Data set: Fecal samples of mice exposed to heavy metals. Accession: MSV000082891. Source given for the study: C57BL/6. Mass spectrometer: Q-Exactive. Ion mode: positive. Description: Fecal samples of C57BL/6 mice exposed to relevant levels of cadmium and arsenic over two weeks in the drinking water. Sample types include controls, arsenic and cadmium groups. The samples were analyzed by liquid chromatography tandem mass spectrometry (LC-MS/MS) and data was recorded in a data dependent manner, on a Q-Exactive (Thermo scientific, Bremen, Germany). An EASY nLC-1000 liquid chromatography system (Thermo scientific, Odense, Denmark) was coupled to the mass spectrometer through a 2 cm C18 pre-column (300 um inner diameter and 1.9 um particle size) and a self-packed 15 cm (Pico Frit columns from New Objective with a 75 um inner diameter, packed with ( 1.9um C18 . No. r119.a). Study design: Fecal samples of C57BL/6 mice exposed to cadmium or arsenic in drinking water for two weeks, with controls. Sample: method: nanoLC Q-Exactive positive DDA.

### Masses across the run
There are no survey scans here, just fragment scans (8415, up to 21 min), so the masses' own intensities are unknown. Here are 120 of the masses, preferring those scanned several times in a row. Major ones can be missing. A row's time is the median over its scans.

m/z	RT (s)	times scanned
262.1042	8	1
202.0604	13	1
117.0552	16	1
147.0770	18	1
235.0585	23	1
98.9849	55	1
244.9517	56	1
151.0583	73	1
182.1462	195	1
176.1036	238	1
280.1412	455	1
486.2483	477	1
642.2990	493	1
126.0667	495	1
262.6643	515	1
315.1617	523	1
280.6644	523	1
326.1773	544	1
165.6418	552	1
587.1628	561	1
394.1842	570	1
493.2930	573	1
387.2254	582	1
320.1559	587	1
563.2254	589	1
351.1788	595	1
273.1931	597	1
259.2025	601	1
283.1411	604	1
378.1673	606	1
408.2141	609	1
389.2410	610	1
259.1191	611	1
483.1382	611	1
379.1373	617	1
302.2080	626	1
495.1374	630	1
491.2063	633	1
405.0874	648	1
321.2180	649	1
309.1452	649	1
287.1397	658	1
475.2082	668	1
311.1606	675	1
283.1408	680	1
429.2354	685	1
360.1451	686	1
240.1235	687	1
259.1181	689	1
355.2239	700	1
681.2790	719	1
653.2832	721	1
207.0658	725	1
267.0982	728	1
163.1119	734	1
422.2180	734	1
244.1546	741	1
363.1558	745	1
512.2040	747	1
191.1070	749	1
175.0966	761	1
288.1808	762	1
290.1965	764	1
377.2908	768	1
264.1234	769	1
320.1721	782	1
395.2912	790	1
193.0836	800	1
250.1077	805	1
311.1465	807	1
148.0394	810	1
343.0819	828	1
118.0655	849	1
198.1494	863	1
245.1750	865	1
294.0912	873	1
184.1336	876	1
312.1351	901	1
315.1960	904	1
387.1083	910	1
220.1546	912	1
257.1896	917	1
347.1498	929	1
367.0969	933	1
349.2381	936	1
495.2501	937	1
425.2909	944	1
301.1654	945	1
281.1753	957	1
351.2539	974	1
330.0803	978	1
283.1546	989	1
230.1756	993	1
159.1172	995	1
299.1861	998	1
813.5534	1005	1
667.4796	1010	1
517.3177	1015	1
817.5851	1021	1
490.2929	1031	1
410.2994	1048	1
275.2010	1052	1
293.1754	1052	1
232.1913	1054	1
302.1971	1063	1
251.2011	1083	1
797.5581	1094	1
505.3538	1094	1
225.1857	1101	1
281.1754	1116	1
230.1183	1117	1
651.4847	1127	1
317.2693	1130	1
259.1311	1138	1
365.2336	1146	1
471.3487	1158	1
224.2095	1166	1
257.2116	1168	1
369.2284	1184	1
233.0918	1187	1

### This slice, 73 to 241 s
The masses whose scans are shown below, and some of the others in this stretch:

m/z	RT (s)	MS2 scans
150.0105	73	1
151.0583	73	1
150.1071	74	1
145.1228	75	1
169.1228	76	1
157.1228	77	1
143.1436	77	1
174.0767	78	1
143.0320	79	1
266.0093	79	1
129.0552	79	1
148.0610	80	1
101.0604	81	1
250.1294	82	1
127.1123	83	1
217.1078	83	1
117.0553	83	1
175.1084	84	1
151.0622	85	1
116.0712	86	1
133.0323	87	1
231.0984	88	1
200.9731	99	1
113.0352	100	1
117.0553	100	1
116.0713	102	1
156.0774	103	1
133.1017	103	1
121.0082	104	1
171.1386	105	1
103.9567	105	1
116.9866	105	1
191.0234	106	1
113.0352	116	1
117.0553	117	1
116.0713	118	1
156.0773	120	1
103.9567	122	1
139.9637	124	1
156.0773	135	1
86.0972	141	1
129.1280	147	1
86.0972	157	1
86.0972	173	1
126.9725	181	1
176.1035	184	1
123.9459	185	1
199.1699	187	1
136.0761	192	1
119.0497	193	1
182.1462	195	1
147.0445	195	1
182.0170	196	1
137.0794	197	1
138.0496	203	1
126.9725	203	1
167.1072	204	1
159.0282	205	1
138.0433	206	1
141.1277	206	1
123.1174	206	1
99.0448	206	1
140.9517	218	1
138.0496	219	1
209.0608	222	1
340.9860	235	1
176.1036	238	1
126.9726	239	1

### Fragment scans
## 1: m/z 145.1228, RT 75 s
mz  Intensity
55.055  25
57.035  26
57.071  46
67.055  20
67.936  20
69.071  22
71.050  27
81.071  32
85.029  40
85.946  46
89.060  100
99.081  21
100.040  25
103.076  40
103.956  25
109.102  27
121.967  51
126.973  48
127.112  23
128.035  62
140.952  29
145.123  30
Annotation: Likely formula C8H16O2 ([M+H]+, ion C8H17O2+).
Peak assignments: 55.055 C4H7+ (C4H10O2 lost) | 57.035 C3H5O+ (C5H12O lost) | 57.071 C4H9+ (C4H8O2 lost) | 67.055 C5H7+ | 69.071 C5H9+ (C3H8O2 lost) | 71.050 C4H7O+ (C4H10O lost) | 81.071 C6H9+ | 99.081 C6H11O+ (C2H6O lost) | 103.076 C5H11O2+ (C3H6 lost) | 109.102 C8H13+ (2 H2O lost) | 127.112 C8H15O+ (H2O lost) | 145.123 precursor
Possible structures for C8H16O2 [M+H]+ (probability): octanoate, CCCCCCCC(=O)O, p=0.24 | 6-Methylheptanoic acid, CC(C)CCCCC(=O)O, p=0.04 | other, p=0.72

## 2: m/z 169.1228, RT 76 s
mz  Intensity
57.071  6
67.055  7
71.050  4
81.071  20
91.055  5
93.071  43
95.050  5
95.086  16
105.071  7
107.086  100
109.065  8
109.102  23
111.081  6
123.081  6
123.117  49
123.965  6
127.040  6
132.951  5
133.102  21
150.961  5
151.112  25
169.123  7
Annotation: Likely formula C10H16O2 ([M+H]+, ion C10H17O2+).
Peak assignments: 57.071 C4H9+ (C6H8O2 lost) | 67.055 C5H7+ (C5H10O2 lost) | 71.050 C4H7O+ (C6H10O lost) | 81.071 C6H9+ (C4H8O2 lost) | 91.055 C7H7+ | 93.071 C7H9+ (C3H8O2 lost) | 95.050 C6H7O+ (C4H10O lost) | 95.086 C7H11+ (C3H6O2 lost) | 105.071 C8H9+ | 107.086 C8H11+ (C2H6O2 lost) | 109.065 C7H9O+ (C3H8O lost) | 109.102 C8H13+ (C2H4O2 lost) | 111.081 C7H11O+ (C3H6O lost) | 123.081 C8H11O+ (C2H6O lost) | 123.117 C9H15+ (CH2O2 lost) | 133.102 C10H13+ (2 H2O lost) | 151.112 C10H15O+ (H2O lost) | 169.123 precursor

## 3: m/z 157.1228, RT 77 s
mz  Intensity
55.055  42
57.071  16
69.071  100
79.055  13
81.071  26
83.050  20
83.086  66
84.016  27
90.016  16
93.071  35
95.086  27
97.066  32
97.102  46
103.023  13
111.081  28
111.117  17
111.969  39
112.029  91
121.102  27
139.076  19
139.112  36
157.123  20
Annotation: Likely formula C9H16O2 ([M+H]+, ion C9H17O2+).
Peak assignments: 55.055 C4H7+ (C5H10O2 lost) | 57.071 C4H9+ (C5H8O2 lost) | 69.071 C5H9+ (C4H8O2 lost) | 79.055 C6H7+ | 81.071 C6H9+ (C3H8O2 lost) | 83.050 C5H7O+ (C4H10O lost) | 83.086 C6H11+ (C3H6O2 lost) | 93.071 C7H9+ | 95.086 C7H11+ (C2H6O2 lost) | 97.066 C6H9O+ (C3H8O lost) | 97.102 C7H13+ (C2H4O2 lost) | 111.081 C7H11O+ (C2H6O lost) | 111.117 C8H15+ (CH2O2 lost) | 121.102 C9H13+ (2 H2O lost) | 139.112 C9H15O+ (H2O lost) | 157.123 precursor
Possible structures for C9H16O2 [M+H]+ (probability): Hept-trans-2-en-1-yl acetate, CCCCC=CCOC(C)=O, p=0.06 | hex-2-en-1-yl propanoate, CCCC=CCOC(=O)CC, p=0.05 | Delta-nonalactone, CCCCC1CCCC(=O)O1, p=0.05 | Allyl hexanoate, C=CCOC(=O)CCCCC, p=0.03 | other, p=0.81

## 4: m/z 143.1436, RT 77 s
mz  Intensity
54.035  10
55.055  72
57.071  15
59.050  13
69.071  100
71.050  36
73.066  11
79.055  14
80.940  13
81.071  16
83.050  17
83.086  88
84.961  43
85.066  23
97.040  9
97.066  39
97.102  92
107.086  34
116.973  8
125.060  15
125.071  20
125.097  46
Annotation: Likely formula C9H18O ([M+H]+, ion C9H19O+).
Peak assignments: 55.055 C4H7+ (C5H12O lost) | 57.071 C4H9+ (C5H10O lost) | 59.050 C3H7O+ (C6H12 lost) | 69.071 C5H9+ (C4H10O lost) | 71.050 C4H7O+ (C5H12 lost) | 73.066 C4H9O+ (C5H10 lost) | 81.071 C6H9+ | 83.086 C6H11+ (C3H8O lost) | 85.066 C5H9O+ (C4H10 lost) | 97.102 C7H13+ (C2H6O lost)

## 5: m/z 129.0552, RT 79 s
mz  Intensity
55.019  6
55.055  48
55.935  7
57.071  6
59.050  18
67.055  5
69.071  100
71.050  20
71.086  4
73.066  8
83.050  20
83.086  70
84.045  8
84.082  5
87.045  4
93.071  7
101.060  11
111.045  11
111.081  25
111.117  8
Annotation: Ion formula C6H9O3+; adduct and structure open. May be an in-source fragment.
Peak assignments: 55.019 C3H3O+ (C3H6O2 lost) | 55.055 C4H7+ (C2H2O3 lost) | 57.071 C4H9+ (C2O3 lost) | 59.050 C3H7O+ (C3H2O2 lost) | 67.055 C5H7+ (CH2O3 lost) | 71.050 C4H7O+ (C2H2O2 lost) | 73.066 C4H9O+ (C2O2 lost) | 83.050 C5H7O+ (CH2O2 lost) | 87.045 C4H7O2+ (C2H2O lost) | 101.060 C5H9O2+ (CO lost) | 111.045 C6H7O2+ (H2O lost)

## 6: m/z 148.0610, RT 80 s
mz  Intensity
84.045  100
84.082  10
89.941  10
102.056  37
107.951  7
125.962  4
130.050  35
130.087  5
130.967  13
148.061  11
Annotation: glutamic acid, NC(CCC(=O)O)C(=O)O; C5H9NO4, [M+H]+. No standard was run.
Peak assignments: 84.045 C4H6NO+ (CH2O2 + H2O lost) | 102.056 C4H8NO2+ (CH2O2 lost) | 130.050 C5H8NO3+ (H2O lost) | 148.061 precursor
Possible structures for C5H9NO4 [M+H]+ (probability): glutamic acid, NC(CCC(=O)O)C(=O)O, p=0.92 | other, p=0.08

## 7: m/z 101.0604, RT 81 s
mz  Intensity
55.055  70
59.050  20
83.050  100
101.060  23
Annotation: Ion formula C5H9O2+; adduct and structure open. Likely class: Lactones. May be an in-source fragment.
Peak assignments: 55.055 C4H7+ (CH2O2 lost) | 59.050 C3H7O+ (C2H2O lost) | 83.050 C5H7O+ (H2O lost) | 101.060 precursor

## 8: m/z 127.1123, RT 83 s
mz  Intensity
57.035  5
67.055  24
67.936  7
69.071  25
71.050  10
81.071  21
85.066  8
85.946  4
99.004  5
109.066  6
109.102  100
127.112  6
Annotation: Likely formula C8H14O ([M+H]+, ion C8H15O+).
Peak assignments: 57.035 C3H5O+ (C5H10 lost) | 67.055 C5H7+ (C3H8O lost) | 69.071 C5H9+ (C3H6O lost) | 71.050 C4H7O+ (C4H8 lost) | 81.071 C6H9+ (C2H6O lost) | 85.066 C5H9O+ (C3H6 lost) | 109.102 C8H13+ (H2O lost) | 127.112 precursor

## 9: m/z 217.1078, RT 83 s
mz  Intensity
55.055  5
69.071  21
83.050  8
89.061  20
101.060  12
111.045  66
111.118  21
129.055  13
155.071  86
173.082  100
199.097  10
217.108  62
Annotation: Ion formula C10H17O5+; adduct and structure open.
Peak assignments: 55.055 C4H7+ (C6H10O5 lost) | 69.071 C5H9+ (C5H8O5 lost) | 83.050 C5H7O+ (C5H10O4 lost) | 89.061 C4H9O2+ (C6H8O3 lost) | 101.060 C5H9O2+ (C5H8O3 lost) | 111.045 C6H7O2+ (C4H10O3 lost) | 111.118 C8H15+ (C2H2O5 lost) | 129.055 C6H9O3+ (C4H8O2 lost) | 155.071 C8H11O3+ (C2H6O2 lost) | 173.082 C8H13O4+ (C2H4O lost) | 199.097 C10H15O4+ (H2O lost) | 217.108 precursor

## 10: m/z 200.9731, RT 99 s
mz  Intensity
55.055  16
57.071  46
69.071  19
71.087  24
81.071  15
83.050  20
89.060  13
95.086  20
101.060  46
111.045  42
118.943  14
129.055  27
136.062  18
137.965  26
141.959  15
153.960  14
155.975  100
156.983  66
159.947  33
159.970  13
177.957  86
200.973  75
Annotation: Neutral losses: CO2 to 156.983. No confident formula. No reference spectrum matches.

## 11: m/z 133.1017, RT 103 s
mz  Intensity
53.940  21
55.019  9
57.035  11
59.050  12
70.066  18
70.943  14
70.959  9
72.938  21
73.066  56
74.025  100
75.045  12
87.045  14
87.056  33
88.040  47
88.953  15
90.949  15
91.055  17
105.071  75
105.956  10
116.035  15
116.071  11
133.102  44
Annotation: Neutral losses: C2H4 to 105.071, C3H6 to 91.055. Fragments with one fitting formula: 105.071 C8H9+, 91.055 C7H7+. Commonly read as 91.055 (benzyl or tropylium), though other structures fit. No confident formula. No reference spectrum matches.

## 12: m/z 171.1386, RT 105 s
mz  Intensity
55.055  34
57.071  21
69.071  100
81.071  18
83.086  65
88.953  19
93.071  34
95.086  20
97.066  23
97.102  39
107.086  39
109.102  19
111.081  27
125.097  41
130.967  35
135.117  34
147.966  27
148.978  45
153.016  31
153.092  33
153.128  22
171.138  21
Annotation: Likely formula C10H18O2 ([M+H]+, ion C10H19O2+).
Peak assignments: 55.055 C4H7+ (C6H12O2 lost) | 57.071 C4H9+ (C6H10O2 lost) | 69.071 C5H9+ (C5H10O2 lost) | 81.071 C6H9+ (C4H10O2 lost) | 83.086 C6H11+ (C4H8O2 lost) | 93.071 C7H9+ | 95.086 C7H11+ (C3H8O2 lost) | 97.066 C6H9O+ (C4H10O lost) | 97.102 C7H13+ (C3H6O2 lost) | 107.086 C8H11+ | 109.102 C8H13+ (C2H6O2 lost) | 111.081 C7H11O+ (C3H8O lost) | 125.097 C8H13O+ (C2H6O lost) | 135.117 C10H15+ (2 H2O lost) | 153.128 C10H17O+ (H2O lost) | 171.138 precursor

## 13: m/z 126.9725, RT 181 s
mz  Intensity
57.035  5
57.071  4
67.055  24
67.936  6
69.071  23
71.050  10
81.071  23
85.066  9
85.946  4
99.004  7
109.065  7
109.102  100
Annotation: No confident formula. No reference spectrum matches.

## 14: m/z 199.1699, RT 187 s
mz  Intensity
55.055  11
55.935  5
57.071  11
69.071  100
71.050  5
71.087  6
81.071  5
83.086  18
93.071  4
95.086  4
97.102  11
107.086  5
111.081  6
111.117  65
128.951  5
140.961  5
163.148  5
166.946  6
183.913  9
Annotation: Likely formula C12H22O2 ([M+H]+, ion C12H23O2+).
Peak assignments: 55.055 C4H7+ (C8H16O2 lost) | 57.071 C4H9+ (C8H14O2 lost) | 69.071 C5H9+ (C7H14O2 lost) | 71.050 C4H7O+ (C8H16O lost) | 71.087 C5H11+ (C7H12O2 lost) | 81.071 C6H9+ (C6H14O2 lost) | 83.086 C6H11+ (C6H12O2 lost) | 93.071 C7H9+ | 95.086 C7H11+ (C5H12O2 lost) | 97.102 C7H13+ (C5H10O2 lost) | 107.086 C8H11+ | 111.081 C7H11O+ (C5H12O lost) | 111.117 C8H15+ (C4H8O2 lost) | 163.148 C12H19+ (2 H2O lost)

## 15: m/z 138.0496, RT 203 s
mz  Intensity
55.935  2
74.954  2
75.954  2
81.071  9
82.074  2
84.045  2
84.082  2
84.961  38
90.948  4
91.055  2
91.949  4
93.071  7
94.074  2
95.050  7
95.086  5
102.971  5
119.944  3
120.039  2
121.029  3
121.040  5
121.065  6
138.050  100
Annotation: Fragments with one fitting formula: 93.071 C7H9+. No confident formula. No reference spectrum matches.

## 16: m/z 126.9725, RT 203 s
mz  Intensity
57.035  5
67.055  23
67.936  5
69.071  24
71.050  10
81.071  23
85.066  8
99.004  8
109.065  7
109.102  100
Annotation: No confident formula. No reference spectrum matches.

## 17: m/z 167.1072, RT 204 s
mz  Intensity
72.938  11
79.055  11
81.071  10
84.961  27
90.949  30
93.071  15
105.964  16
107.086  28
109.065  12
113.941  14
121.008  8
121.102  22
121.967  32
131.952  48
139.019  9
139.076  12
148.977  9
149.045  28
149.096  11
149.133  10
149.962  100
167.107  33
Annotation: Likely formula C10H14O2 ([M+H]+, ion C10H15O2+). Some main peaks are unassigned, so the spectrum may be mixed.

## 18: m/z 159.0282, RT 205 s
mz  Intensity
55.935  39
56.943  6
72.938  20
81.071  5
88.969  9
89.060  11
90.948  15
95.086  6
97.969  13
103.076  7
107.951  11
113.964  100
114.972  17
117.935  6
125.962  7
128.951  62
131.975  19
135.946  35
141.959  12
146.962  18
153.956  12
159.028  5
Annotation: Reads as inorganic or metal-containing ion.

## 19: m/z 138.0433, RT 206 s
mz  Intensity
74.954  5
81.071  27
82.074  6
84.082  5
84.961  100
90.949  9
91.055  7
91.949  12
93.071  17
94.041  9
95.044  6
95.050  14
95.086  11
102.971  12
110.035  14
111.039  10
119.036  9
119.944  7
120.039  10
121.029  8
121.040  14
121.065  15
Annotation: Fragments with one fitting formula: 110.035 C4H4N3O+. No confident formula. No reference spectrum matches.

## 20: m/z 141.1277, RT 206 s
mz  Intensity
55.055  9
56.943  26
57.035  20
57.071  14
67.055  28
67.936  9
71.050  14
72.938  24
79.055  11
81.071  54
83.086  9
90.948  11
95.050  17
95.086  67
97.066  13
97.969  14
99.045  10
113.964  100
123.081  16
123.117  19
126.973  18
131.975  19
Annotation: Likely formula C9H16O ([M+H]+, ion C9H17O+).

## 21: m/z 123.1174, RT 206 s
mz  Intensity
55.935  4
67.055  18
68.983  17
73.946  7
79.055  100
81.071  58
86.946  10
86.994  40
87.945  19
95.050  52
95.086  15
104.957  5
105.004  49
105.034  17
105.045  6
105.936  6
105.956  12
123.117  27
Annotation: Ion formula C9H15+; adduct and structure open. Another ion of the same compound would help confirm this.

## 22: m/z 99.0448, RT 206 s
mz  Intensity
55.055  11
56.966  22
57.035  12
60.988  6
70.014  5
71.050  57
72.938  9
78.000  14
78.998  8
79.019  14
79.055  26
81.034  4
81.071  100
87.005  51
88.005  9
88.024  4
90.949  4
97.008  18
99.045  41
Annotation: Tentative composition C5H7O2+. Some main peaks are unassigned, so the spectrum may be mixed.

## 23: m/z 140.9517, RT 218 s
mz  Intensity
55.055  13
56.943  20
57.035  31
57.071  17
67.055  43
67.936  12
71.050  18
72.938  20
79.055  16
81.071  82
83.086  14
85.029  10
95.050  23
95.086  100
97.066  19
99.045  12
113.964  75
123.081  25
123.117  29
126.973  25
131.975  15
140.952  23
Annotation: No confident formula. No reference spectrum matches.

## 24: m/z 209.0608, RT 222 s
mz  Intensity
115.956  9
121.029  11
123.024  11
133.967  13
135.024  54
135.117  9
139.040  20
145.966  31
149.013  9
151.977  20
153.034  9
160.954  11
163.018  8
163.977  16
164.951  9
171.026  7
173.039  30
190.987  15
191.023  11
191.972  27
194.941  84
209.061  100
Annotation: Neutral losses: 2 H2O to 173.039. No confident formula. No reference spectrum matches.

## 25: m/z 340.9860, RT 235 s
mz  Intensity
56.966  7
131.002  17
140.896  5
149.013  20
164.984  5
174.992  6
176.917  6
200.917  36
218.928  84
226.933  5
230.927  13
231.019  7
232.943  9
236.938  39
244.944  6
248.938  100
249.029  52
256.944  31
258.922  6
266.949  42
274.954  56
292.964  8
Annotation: Reads as inorganic or metal-containing ion.

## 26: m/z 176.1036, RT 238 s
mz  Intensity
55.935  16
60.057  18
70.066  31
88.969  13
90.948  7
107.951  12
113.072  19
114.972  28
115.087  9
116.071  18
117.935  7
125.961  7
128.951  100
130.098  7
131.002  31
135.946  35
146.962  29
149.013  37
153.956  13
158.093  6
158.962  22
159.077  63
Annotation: Ion formula C6H14N3O3+; adduct and structure open. Some main peaks are unassigned, so the spectrum may be mixed.

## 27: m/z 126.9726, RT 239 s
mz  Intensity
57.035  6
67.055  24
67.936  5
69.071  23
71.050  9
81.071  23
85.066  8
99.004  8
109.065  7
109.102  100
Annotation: No confident formula. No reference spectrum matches.

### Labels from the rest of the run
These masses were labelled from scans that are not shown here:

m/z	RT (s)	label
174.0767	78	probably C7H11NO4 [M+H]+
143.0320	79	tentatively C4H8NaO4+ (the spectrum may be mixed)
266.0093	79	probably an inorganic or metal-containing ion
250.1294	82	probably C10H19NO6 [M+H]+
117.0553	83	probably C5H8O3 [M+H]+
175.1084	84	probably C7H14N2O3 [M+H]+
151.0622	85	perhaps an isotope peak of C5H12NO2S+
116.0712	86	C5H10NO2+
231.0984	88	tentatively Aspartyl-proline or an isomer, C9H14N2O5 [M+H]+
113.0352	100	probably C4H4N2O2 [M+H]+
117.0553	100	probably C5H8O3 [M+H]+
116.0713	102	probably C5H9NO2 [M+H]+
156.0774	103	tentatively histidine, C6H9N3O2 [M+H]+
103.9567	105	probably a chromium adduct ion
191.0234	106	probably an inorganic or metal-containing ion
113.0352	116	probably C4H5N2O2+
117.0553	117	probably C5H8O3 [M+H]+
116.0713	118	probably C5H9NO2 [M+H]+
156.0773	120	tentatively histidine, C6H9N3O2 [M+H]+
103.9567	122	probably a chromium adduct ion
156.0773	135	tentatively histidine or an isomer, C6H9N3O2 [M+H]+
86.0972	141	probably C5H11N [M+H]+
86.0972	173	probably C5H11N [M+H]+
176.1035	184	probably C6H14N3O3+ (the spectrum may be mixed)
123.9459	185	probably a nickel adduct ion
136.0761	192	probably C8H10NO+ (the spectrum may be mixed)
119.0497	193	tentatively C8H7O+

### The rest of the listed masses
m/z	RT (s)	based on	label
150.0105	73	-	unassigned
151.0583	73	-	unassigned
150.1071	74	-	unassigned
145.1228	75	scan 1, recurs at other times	probably C8H16O2 [M+H]+ (perhaps background, or a peak's tail)
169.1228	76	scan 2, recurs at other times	probably C10H16O2 [M+H]+ (perhaps background, or a peak's tail)
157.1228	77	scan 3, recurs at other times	probably C9H16O2 [M+H]+ (perhaps background, or a peak's tail)
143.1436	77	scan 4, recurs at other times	probably C9H18O [M+H]+ (perhaps background, or a peak's tail)
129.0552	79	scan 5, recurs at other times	C6H9O3+ (perhaps background, or a peak's tail)
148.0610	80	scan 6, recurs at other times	glutamic acid, C5H9NO4 [M+H]+ (perhaps background, or a peak's tail)
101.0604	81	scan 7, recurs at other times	C5H9O2+ (perhaps background, or a peak's tail)
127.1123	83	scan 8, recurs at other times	probably C8H14O [M+H]+ (perhaps background, or a peak's tail)
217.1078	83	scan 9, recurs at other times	C10H17O5+ (perhaps background, or a peak's tail)
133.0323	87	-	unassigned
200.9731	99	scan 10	unassigned
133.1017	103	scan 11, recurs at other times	unassigned (perhaps background, or a peak's tail)
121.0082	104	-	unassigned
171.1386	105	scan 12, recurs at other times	probably C10H18O2 [M+H]+ (perhaps background, or a peak's tail)
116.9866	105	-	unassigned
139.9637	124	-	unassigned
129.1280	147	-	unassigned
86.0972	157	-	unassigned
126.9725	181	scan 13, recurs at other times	unassigned (perhaps background, or a peak's tail)
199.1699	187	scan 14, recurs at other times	probably C12H22O2 [M+H]+ (perhaps background, or a peak's tail)
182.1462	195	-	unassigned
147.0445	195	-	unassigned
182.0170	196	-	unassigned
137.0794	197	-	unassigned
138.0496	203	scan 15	unassigned
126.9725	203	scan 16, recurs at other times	unassigned (perhaps background, or a peak's tail)
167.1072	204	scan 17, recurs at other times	probably C10H14O2 [M+H]+ (the spectrum may be mixed) (perhaps background, or a peak's tail)
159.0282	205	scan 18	probably an inorganic or metal-containing ion
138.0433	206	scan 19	unassigned
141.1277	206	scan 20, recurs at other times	probably C9H16O [M+H]+ (perhaps background, or a peak's tail)
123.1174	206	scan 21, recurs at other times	probably C9H15+ (perhaps background, or a peak's tail)
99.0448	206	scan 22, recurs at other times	tentatively C5H7O2+ (the spectrum may be mixed) (perhaps background, or a peak's tail)
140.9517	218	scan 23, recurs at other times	unassigned (perhaps background, or a peak's tail)
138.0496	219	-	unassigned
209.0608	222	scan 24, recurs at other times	unassigned (perhaps background, or a peak's tail)
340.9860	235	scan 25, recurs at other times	probably an inorganic or metal-containing ion (perhaps background, or a peak's tail)
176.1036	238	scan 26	probably C6H14N3O3+ (the spectrum may be mixed)
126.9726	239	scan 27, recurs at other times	unassigned (perhaps background, or a peak's tail)